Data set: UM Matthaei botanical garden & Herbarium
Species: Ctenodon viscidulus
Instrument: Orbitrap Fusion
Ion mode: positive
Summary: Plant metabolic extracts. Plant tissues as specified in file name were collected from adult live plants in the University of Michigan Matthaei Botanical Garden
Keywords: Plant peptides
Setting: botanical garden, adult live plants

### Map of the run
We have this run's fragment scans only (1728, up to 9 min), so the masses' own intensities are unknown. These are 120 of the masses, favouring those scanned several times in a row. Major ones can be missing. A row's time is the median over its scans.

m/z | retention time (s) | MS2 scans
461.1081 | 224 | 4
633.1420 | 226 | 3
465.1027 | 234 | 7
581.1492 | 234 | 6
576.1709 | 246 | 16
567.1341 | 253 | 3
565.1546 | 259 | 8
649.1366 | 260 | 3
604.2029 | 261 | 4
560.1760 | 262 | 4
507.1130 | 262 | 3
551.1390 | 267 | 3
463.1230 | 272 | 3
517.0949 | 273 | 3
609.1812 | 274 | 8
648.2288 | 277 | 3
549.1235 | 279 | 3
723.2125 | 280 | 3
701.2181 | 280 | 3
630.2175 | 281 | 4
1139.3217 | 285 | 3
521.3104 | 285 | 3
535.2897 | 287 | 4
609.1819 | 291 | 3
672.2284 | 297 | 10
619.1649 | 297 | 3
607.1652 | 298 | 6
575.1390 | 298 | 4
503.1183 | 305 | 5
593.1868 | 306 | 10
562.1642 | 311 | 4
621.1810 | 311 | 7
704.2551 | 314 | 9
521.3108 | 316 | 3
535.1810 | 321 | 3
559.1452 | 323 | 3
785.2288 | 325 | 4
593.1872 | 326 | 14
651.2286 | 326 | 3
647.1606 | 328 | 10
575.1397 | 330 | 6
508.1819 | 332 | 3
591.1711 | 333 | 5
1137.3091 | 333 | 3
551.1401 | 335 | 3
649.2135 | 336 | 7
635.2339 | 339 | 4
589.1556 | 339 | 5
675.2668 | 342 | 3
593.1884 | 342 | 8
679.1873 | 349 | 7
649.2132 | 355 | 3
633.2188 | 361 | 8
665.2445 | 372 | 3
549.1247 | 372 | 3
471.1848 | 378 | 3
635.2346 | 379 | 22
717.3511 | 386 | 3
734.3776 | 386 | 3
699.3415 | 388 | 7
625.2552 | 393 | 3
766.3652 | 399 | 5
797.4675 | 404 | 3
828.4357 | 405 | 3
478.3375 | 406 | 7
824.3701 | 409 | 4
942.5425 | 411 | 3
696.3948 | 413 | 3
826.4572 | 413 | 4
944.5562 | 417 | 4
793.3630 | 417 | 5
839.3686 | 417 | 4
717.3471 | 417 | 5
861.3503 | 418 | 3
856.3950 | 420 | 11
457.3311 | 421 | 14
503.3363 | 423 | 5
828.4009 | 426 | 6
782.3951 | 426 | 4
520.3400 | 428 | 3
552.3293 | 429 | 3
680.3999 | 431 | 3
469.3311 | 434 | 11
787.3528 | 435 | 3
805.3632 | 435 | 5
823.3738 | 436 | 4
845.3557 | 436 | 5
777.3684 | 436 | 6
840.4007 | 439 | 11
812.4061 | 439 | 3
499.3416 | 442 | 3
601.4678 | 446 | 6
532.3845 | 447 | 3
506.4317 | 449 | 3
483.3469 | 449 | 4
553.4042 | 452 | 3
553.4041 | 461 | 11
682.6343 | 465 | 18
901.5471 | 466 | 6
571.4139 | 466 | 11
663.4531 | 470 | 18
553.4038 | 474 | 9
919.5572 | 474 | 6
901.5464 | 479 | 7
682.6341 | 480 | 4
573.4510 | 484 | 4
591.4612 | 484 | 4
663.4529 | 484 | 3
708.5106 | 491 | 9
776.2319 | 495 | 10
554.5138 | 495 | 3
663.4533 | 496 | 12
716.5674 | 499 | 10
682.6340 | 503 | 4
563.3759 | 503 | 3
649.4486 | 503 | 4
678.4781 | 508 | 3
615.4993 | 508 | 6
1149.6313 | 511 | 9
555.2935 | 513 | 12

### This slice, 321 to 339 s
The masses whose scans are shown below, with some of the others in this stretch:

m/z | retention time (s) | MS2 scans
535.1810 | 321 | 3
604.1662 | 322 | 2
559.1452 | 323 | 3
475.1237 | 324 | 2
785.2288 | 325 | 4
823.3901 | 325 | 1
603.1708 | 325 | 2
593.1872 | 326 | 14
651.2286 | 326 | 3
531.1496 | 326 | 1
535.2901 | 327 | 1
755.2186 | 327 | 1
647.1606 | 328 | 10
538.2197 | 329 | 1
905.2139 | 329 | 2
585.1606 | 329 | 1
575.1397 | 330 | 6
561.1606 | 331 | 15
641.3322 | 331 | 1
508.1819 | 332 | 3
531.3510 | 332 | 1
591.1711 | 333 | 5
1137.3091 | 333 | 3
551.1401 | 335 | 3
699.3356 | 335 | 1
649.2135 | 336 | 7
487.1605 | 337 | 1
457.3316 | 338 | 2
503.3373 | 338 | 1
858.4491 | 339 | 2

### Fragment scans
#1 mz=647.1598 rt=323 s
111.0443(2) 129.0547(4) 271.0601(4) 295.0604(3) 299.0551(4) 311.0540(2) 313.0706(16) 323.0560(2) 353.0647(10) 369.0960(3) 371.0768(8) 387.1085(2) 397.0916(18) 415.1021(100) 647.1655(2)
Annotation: Ion C30H31O16+, likely [M+H]+ of C30H30O16; structure open. Likely class: Flavonoids.

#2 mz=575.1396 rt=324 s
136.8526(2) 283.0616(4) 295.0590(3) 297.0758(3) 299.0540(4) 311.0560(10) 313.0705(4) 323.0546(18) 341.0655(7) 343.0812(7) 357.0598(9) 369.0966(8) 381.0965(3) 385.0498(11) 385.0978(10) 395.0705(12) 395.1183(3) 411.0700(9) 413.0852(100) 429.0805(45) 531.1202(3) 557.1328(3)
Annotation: Losses from the precursor: C6H10O4 to 429.0805, C6H10O5 to 413.0852. Best ion formula, uncertain: C27H27O14+.

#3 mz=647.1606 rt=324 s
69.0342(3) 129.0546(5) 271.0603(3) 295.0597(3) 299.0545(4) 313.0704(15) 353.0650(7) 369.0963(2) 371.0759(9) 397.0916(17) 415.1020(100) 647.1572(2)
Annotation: Ion C30H31O16+, likely [M+H]+ of C30H30O16; structure open. Likely class: Flavonoids.

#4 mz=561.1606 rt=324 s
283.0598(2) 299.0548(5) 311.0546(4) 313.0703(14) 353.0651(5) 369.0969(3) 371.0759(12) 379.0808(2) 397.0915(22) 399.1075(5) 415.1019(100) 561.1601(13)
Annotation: Level 2: C27H28O13 | [M+H]+ | CC1OC(c2c(O)cc3oc(-c4ccc(O)cc4)cc(=O)c3c2O)C(OC2OC(C)C(O)C(O)C2O)C(O)C1=O No standard was run, so an isomer is possible. Class: Flavonoids.

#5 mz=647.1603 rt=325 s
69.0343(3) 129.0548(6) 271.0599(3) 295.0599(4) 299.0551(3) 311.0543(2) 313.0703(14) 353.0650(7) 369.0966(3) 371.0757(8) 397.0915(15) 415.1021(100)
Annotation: Ion C30H31O16+, likely [M+H]+ of C30H30O16; structure open. Likely class: Flavonoids.

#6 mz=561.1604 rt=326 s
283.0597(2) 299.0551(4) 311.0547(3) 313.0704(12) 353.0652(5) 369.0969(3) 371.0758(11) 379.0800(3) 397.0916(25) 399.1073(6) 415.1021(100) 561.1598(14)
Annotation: Losses from the precursor: C6H10O4 to 415.1021. Ion C27H29O13+, likely [M+H]+ of C27H28O13; structure open. Likely class: Flavonoids.

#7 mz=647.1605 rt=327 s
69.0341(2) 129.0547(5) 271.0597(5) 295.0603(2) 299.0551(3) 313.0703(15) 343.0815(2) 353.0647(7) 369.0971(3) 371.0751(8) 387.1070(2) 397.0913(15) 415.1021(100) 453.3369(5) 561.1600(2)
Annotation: Ion C30H31O16+, likely [M+H]+ of C30H30O16; structure open. Likely class: Flavonoids.

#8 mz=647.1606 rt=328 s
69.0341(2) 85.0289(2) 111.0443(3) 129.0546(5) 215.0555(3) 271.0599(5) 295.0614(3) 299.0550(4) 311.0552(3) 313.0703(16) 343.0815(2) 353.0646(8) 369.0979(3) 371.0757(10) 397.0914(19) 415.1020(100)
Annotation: Ion C30H31O16+, likely [M+H]+ of C30H30O16; structure open. Likely class: Flavonoids.

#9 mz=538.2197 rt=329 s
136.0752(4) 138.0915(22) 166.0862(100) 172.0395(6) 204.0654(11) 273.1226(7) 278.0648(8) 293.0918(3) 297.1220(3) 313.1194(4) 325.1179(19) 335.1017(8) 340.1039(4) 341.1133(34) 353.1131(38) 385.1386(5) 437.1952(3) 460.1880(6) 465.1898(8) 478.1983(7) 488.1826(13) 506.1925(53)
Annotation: Losses from the precursor: CH4O to 506.1925. Ion C28H32N3O8+, likely [M+H]+ of C28H31N3O8; structure open.

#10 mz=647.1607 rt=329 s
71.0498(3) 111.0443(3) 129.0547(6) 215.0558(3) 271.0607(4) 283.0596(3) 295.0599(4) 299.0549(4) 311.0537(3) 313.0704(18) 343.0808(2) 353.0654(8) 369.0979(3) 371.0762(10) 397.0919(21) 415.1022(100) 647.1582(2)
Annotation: Ion C30H31O16+, likely [M+H]+ of C30H30O16; structure open. Likely class: Flavonoids.

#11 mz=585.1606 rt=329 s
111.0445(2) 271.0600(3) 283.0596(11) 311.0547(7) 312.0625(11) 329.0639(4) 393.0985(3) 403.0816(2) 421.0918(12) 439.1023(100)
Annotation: Formula only (level 4): C29H28O13, [M+H]+.

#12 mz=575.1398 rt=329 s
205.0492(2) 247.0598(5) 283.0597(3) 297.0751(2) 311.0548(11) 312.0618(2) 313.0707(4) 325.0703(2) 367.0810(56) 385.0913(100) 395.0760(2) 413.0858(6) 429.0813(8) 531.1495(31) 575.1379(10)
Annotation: Best ion formula, uncertain: C27H27O14+.

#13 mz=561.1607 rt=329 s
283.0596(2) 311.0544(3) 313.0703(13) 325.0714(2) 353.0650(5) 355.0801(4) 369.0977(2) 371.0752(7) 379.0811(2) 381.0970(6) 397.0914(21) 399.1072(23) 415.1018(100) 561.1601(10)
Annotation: Level 3: C27H28O13 | [M+H]+ | CC1OC(c2c(O)cc3oc(-c4ccc(O)cc4)cc(=O)c3c2O)C(OC2OC(C)C(O)C(O)C2O)C(O)C1=O or isomer. Belongs to Phenylpropanoids and polyketides / Flavonoids.

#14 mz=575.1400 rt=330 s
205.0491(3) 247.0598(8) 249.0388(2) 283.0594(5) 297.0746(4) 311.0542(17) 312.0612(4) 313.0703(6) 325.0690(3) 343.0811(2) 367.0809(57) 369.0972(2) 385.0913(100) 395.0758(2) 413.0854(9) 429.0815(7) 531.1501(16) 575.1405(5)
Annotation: Best ion formula, uncertain: C27H27O14+.

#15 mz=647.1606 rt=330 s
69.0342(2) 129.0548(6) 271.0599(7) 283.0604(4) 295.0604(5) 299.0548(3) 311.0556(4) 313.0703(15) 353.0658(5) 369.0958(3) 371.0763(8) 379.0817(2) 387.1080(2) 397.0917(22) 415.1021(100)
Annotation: Ion C30H31O16+, likely [M+H]+ of C30H30O16; structure open. Likely class: Flavonoids.

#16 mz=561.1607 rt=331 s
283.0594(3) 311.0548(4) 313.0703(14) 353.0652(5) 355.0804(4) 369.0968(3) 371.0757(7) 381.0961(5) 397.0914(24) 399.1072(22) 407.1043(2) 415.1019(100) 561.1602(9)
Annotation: [M+H]+ of C27H28O13; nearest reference CC1OC(c2c(O)cc3oc(-c4ccc(O)cc4)cc(=O)c3c2O)C(OC2OC(C)C(O)C(O)C2O)C(O)C1=O, or a close isomer. Compound class: Phenylpropanoids and polyketides / Flavonoids.

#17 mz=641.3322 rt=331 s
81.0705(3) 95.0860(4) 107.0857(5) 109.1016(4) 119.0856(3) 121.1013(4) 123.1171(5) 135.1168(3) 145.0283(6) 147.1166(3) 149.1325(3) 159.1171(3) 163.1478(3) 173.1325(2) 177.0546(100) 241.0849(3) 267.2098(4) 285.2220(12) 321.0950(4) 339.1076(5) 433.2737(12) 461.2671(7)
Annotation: Best ion formula, uncertain: C36H49O10+.

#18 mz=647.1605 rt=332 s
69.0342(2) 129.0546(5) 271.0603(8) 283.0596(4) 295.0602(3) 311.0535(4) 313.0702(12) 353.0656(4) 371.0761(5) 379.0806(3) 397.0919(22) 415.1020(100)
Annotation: Ion C30H31O16+, likely [M+H]+ of C30H30O16; structure open. Likely class: Flavonoids.

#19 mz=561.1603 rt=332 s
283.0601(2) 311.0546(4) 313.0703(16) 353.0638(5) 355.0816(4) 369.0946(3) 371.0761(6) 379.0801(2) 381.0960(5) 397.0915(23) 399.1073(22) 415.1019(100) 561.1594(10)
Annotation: Level 3: C27H28O13 | [M+H]+ | CC1OC(c2c(O)cc3oc(-c4ccc(O)cc4)cc(=O)c3c2O)C(OC2OC(C)C(O)C(O)C2O)C(O)C1=O or isomer. Belongs to Flavonoids.

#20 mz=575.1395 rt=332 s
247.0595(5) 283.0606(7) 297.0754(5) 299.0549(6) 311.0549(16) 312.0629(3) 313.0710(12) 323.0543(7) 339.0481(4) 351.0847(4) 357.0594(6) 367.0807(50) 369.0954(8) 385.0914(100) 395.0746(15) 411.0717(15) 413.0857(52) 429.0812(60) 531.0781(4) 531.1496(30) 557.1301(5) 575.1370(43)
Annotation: Best ion formula, uncertain: C27H27O14+.

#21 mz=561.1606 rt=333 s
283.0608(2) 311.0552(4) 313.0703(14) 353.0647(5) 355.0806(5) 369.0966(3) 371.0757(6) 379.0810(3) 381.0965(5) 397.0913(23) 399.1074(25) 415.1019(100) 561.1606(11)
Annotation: C27H28O13, [M+H]+: C1(O)C(=O)C(C)OC(c2c(O)cc3oc(-c4ccc(O)cc4)cc(=O)c3c2O)C1OC1OC(C)C(O)C(O)C1O or an isomer (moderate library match). (Phenylpropanoids and polyketides > Flavonoids)

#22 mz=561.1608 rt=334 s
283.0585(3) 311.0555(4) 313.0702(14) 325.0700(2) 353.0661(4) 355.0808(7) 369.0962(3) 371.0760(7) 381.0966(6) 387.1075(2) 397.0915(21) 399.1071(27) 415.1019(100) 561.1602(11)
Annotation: [M+H]+ of C27H28O13; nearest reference CC1OC(c2c(O)cc3oc(-c4ccc(O)cc4)cc(=O)c3c2O)C(OC2OC(C)C(O)C(O)C2O)C(O)C1=O, or a close isomer. Belongs to Flavonoids.

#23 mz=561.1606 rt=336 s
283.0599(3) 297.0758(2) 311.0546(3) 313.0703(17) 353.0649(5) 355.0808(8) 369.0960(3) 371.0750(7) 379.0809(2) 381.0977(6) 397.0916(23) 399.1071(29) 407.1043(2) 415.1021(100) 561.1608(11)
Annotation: C27H28O13, [M+H]+: CC1OC(c2c(O)cc3oc(-c4ccc(O)cc4)cc(=O)c3c2O)C(OC2OC(C)C(O)C(O)C2O)C(O)C1=O or an isomer (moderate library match). (Phenylpropanoids and polyketides / Flavonoids)

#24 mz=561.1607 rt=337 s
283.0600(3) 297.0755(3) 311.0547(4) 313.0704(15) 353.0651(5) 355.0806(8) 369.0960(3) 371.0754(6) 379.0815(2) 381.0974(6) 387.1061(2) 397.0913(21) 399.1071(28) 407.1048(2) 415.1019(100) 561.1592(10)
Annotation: [M+H]+ of C27H28O13; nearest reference CC1OC(c2c(O)cc3oc(-c4ccc(O)cc4)cc(=O)c3c2O)C(OC2OC(C)C(O)C(O)C2O)C(O)C1=O, or a close isomer. Belongs to Phenylpropanoids and polyketides / Flavonoids.

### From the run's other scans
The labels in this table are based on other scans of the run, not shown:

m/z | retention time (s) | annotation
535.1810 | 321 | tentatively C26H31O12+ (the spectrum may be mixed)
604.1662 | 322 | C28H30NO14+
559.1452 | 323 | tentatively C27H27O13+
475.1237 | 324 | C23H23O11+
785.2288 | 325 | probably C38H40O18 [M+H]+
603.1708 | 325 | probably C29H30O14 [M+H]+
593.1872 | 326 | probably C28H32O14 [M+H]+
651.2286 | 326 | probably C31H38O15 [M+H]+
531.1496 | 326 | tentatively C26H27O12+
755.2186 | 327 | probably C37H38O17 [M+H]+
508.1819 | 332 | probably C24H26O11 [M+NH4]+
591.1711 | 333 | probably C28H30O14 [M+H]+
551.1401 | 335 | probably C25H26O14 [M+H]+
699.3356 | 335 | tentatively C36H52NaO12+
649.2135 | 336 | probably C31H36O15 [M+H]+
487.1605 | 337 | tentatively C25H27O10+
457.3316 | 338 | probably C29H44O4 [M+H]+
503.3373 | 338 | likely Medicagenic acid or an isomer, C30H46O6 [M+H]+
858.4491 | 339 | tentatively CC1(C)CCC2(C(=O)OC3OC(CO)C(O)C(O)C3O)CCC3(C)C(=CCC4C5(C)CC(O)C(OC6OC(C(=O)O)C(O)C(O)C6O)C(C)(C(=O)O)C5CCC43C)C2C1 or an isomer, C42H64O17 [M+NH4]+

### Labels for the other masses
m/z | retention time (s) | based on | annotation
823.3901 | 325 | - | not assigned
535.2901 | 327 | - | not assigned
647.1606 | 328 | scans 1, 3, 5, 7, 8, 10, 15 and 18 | probably C30H30O16 [M+H]+
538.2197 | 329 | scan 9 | probably C28H31N3O8 [M+H]+
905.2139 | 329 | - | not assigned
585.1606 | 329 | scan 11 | probably C29H28O13 [M+H]+
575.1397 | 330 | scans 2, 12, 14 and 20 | tentatively C27H27O14+
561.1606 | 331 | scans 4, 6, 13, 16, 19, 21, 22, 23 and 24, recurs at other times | putatively CC1OC(c2c(O)cc3oc(-c4ccc(O)cc4)cc(=O)c3c2O)C(OC2OC(C)C(O)C(O)C2O)C(O)C1=O or an isomer, C27H28O13 [M+H]+ (perhaps background, or a peak's tail)
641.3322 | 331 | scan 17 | tentatively C36H49O10+
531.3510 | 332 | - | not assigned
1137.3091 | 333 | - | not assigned